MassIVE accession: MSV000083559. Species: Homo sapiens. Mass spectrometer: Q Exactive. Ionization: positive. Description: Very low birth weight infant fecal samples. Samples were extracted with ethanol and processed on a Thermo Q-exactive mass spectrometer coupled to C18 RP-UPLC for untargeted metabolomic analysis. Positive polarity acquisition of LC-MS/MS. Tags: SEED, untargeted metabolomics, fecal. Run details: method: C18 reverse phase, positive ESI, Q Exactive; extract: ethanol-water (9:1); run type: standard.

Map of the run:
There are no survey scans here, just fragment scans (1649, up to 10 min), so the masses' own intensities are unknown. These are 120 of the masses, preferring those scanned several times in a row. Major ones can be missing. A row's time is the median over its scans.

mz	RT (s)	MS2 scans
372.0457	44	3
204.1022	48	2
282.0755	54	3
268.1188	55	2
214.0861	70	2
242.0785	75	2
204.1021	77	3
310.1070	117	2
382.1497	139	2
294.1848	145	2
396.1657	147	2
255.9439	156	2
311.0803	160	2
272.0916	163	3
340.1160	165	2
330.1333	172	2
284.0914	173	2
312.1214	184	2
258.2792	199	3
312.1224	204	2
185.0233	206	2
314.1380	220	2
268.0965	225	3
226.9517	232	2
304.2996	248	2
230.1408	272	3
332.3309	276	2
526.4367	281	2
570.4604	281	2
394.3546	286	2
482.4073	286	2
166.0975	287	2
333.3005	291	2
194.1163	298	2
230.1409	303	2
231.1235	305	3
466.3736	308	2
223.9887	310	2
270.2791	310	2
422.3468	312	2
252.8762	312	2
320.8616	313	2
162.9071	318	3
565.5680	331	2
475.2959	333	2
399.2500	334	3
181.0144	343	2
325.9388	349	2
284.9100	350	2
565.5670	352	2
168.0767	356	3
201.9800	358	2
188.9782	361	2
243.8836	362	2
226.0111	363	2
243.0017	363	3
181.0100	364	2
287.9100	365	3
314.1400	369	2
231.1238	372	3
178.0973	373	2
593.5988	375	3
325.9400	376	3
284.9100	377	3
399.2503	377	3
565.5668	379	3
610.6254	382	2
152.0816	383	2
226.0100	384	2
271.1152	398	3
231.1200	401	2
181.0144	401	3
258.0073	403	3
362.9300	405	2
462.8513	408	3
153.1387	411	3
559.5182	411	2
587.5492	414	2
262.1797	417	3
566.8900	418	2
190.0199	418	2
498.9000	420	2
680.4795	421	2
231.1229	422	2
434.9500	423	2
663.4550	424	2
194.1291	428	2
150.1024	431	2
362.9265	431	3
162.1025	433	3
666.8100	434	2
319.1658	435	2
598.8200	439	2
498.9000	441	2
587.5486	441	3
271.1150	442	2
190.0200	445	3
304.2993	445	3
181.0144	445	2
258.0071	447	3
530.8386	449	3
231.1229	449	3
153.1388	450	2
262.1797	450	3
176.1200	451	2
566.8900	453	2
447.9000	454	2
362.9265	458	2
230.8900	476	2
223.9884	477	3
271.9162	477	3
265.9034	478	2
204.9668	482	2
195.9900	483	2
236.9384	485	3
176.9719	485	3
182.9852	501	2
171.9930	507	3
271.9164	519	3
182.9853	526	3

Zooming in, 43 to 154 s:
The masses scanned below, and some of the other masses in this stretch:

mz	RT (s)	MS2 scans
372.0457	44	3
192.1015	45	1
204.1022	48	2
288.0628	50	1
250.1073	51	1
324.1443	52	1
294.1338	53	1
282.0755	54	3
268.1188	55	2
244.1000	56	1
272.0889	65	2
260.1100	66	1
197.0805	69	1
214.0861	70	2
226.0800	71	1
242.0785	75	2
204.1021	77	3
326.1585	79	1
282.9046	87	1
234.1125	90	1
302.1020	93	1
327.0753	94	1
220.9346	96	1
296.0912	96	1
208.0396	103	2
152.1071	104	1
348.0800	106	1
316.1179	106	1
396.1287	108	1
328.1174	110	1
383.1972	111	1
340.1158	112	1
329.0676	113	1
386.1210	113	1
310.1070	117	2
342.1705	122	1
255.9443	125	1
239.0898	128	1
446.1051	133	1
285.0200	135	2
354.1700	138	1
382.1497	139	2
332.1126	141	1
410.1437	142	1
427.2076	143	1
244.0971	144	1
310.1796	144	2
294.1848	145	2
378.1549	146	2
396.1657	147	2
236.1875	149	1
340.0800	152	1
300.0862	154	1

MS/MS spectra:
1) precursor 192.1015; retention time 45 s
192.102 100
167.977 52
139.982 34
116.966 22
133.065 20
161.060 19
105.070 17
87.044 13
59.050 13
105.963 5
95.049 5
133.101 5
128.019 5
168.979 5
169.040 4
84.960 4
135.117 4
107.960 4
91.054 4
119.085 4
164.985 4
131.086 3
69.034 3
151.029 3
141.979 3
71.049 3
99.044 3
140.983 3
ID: Neutral losses: CH5N to 161.060. Small ions: 133.101 C10H13+, 131.086 C10H11+, 119.085 C9H11+, 105.070 C8H9+, 91.054 C7H7+, 87.044 C4H7O2+, 71.049 C4H7O+, 69.034 C4H5O+, 59.050 C3H7O+. No confident formula. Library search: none.

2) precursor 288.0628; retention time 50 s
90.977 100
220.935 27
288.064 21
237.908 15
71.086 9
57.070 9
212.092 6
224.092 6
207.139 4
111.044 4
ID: Small ions: 71.086 C5H11+, 57.070 C4H9+. No confident formula. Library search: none.

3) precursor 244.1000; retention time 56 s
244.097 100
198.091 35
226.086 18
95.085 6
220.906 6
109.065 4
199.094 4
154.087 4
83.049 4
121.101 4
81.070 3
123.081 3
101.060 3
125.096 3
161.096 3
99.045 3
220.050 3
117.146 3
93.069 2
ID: Small ions: 154.087 C8H12NO2+, 125.096 C8H13O+, 121.101 C9H13+, 101.060 C5H9O2+, 99.045 C5H7O2+, 95.085 C7H11+, 93.069 C7H9+, 81.070 C6H9+. No confident formula. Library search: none.

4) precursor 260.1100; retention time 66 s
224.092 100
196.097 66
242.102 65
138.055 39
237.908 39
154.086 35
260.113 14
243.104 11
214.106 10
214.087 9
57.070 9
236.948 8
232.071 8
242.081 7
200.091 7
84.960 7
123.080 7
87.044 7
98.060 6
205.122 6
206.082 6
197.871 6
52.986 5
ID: Best ion formula, uncertain: C11H18NO6+. (p = 0.69).
Assigned peaks:
260.113: C11H18NO6+ precursor
242.102: C11H16NO5+ (loss of H2O)
224.092: C11H14NO4+ (loss of 2 H2O)
206.082: C11H12NO3+ (loss of 3 H2O)
200.091: C9H14NO4+ (loss of C2H4O2)
196.097: C10H14NO3+ (loss of CH2O2 + H2O)
154.086: C8H12NO2+
138.055: C7H8NO2+
123.080: C8H11O+
98.060: C5H8NO+
87.044: C4H7O2+
57.070: C4H9+

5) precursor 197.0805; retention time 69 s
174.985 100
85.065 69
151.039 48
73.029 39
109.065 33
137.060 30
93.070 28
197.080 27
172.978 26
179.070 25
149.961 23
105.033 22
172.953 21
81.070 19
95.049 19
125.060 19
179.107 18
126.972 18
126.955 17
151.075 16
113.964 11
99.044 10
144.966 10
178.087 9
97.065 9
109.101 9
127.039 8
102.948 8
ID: Best ion formula, uncertain: C10H13O4+. (p = 0.55).
Assigned peaks:
197.080: C10H13O4+ precursor
179.070: C10H11O3+ (loss of H2O)
151.075: C9H11O2+ (loss of CH2O2)
151.039: C8H7O3+ (loss of C2H6O)
137.060: C8H9O2+ (loss of C2H4O2)
127.039: C6H7O3+ (loss of C4H6O)
125.060: C7H9O2+ (loss of C3H4O2)
109.101: C8H13+ (loss of C2O4)
109.065: C7H9O+ (loss of C3H4O3)
105.033: C7H5O+ (loss of C3H8O3)
99.044: C5H7O2+ (loss of C5H6O2)
97.065: C6H9O+
95.049: C6H7O+
93.070: C7H9+
85.065: C5H9O+
81.070: C6H9+
73.029: C3H5O2+

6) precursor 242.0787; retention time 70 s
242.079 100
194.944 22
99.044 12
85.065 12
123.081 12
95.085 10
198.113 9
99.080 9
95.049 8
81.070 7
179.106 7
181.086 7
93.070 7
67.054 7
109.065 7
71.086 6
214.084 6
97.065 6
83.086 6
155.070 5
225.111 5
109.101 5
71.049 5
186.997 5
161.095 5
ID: Neutral losses: CO to 214.084. Small ions: 95.085 C7H11+, 93.070 C7H9+, 83.086 C6H11+, 81.070 C6H9+, 71.086 C5H11+, 67.054 C5H7+. No confident formula. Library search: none.

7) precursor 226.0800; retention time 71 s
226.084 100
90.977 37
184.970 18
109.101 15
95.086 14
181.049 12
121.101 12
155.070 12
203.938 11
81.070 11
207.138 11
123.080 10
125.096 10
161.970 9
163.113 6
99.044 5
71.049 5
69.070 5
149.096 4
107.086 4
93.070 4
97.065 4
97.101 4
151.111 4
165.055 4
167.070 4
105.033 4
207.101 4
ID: Small ions: 71.049 C4H7O+. No confident formula. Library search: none.

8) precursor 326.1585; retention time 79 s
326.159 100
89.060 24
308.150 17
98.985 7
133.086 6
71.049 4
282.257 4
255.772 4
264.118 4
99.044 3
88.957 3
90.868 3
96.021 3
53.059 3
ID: C16H24NO6+; most likely C16H23NO6 as [M+H]+. No structure assigned. A better scan would help confirm this. (p = 0.75).
Assigned peaks:
326.159: C16H24NO6+ precursor
308.150: C16H22NO5+ (loss of H2O)
133.086: C6H13O3+
99.044: C5H7O2+
96.021: C5H4O2+•
89.060: C4H9O2+
71.049: C4H7O+

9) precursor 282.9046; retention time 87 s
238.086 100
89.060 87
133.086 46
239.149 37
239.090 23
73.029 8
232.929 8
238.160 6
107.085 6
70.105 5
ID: Small ions: 73.029 C3H5O2+. No confident formula. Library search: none.

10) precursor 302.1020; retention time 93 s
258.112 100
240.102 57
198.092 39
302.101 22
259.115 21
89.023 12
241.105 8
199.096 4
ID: Neutral losses: CO2 to 258.112. Formula candidates: C16H16NO5+, score 0.87. If right, neutral C16H15NO5, [M+H]+. Assuming C16H16NO5+: assigned product ions: 258.112 C15H16NO3+, 240.102 C15H14NO2+, 198.092 C13H12NO+, 89.023 C3H5O3+. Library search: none.

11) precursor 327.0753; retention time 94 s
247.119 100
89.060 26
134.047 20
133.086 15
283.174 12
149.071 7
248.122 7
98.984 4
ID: Best ion formula, uncertain: C12H15N4O5S+. (p = 0.68).
Assigned peaks:
247.119: C12H15N4O2+ (loss of SO3)
149.071: C8H9N2O+
134.047: C7H6N2O+•
89.060: C4H9O2+

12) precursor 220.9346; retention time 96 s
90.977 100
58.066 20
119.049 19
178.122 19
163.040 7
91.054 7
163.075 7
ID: No confident formula. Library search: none.

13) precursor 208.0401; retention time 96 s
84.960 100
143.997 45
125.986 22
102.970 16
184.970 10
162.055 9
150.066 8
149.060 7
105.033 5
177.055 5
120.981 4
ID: Probably not a sample metabolite as such: calcium adduct ion, CaC7H10N3O2+. (p = 0.80)

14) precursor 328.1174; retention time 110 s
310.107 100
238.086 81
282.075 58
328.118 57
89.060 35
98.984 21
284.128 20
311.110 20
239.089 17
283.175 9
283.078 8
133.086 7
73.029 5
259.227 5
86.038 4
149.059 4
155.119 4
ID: C18H18NO5+; most likely C18H17NO5 as [M+H]+. No structure assigned. (p = 0.76).
Assigned peaks:
328.118: C18H18NO5+ precursor
310.107: C18H16NO4+ (loss of H2O)
284.128: C17H18NO3+ (loss of CO2)
282.075: C16H12NO4+ (loss of C2H6O)
238.086: C15H12NO2+ (loss of C3H6O3)
149.059: C9H9O2+
73.029: C3H5O2+

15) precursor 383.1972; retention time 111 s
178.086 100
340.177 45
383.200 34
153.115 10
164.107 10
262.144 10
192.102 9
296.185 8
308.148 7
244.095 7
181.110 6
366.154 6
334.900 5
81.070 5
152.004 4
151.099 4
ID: Formula candidates: C22H27N2O4+, score 0.63. If right, neutral C22H26N2O4, [M+H]+. Assuming C22H27N2O4+: fragment formulas: 262.144 C15H20NO3+, 192.102 C11H14NO2+, 178.086 C10H12NO2+, 164.107 C10H14NO+, 81.070 C6H9+. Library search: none.

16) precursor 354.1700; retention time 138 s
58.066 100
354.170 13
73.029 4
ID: Best ion formula, uncertain: C21H24NO4+. (p = 0.57).
Assigned peaks:
354.170: C21H24NO4+ precursor
73.029: C3H5O2+
58.066: C3H8N+

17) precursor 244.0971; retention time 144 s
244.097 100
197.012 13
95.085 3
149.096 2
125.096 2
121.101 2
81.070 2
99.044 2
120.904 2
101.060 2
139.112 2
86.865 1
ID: Best ion formula, uncertain: C14H14NO3+. Another ion of the same compound would help confirm this.

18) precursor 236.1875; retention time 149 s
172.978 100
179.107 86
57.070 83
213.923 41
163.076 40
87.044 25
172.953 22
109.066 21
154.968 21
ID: Small ions: 57.070 C4H9+. No confident formula. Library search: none.

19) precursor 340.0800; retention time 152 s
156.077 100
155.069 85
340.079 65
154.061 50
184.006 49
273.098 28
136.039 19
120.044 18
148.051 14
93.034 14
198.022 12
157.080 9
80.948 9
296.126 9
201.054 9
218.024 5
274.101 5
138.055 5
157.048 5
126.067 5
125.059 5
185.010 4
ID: Small ions: 138.055 C7H8NO2+, 93.034 C6H5O+. No confident formula. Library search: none.

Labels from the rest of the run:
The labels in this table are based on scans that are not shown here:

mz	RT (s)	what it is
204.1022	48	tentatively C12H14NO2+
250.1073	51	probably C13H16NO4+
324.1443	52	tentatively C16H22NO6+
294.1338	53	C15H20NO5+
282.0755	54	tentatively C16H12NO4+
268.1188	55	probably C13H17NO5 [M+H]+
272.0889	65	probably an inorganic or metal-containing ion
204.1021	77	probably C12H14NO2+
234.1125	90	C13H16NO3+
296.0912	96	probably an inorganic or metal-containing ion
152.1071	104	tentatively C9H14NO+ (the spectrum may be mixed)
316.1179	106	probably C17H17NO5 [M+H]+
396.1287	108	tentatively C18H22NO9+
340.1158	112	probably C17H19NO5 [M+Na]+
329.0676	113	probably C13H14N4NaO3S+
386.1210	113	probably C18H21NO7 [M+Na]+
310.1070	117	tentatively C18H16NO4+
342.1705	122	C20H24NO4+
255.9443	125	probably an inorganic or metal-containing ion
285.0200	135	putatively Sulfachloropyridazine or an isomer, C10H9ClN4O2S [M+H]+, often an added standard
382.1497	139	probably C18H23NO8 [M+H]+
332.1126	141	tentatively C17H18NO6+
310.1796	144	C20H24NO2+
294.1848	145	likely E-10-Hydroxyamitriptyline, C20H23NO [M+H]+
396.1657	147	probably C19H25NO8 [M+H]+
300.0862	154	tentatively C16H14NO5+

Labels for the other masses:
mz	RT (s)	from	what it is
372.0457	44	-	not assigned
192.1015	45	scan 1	not assigned
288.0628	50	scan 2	not assigned
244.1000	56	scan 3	not assigned
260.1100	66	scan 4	tentatively C11H18NO6+
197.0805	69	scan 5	tentatively C10H13O4+
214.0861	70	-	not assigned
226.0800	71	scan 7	not assigned
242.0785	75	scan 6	not assigned
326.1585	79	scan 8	probably C16H23NO6 [M+H]+
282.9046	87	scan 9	not assigned
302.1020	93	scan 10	not assigned
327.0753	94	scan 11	tentatively C12H15N4O5S+
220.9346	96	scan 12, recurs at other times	not assigned (perhaps background, or a peak's tail)
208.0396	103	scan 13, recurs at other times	probably a calcium adduct ion (perhaps background, or a peak's tail)
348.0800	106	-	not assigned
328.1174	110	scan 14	probably C18H17NO5 [M+H]+
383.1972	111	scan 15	not assigned
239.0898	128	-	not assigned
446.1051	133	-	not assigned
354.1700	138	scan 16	tentatively C21H24NO4+
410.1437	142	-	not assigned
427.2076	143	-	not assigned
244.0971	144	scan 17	tentatively C14H14NO3+
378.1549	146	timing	probably [M+H-H2O]+ of the molecule that gives 396.1657 (C19H25NO8)
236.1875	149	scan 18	not assigned
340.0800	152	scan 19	not assigned

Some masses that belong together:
- At 147 s, 2 masses probably come from one molecule, C19H25NO8: 396.1657 [M+H]+ and 378.1549 [M+H-H2O]+.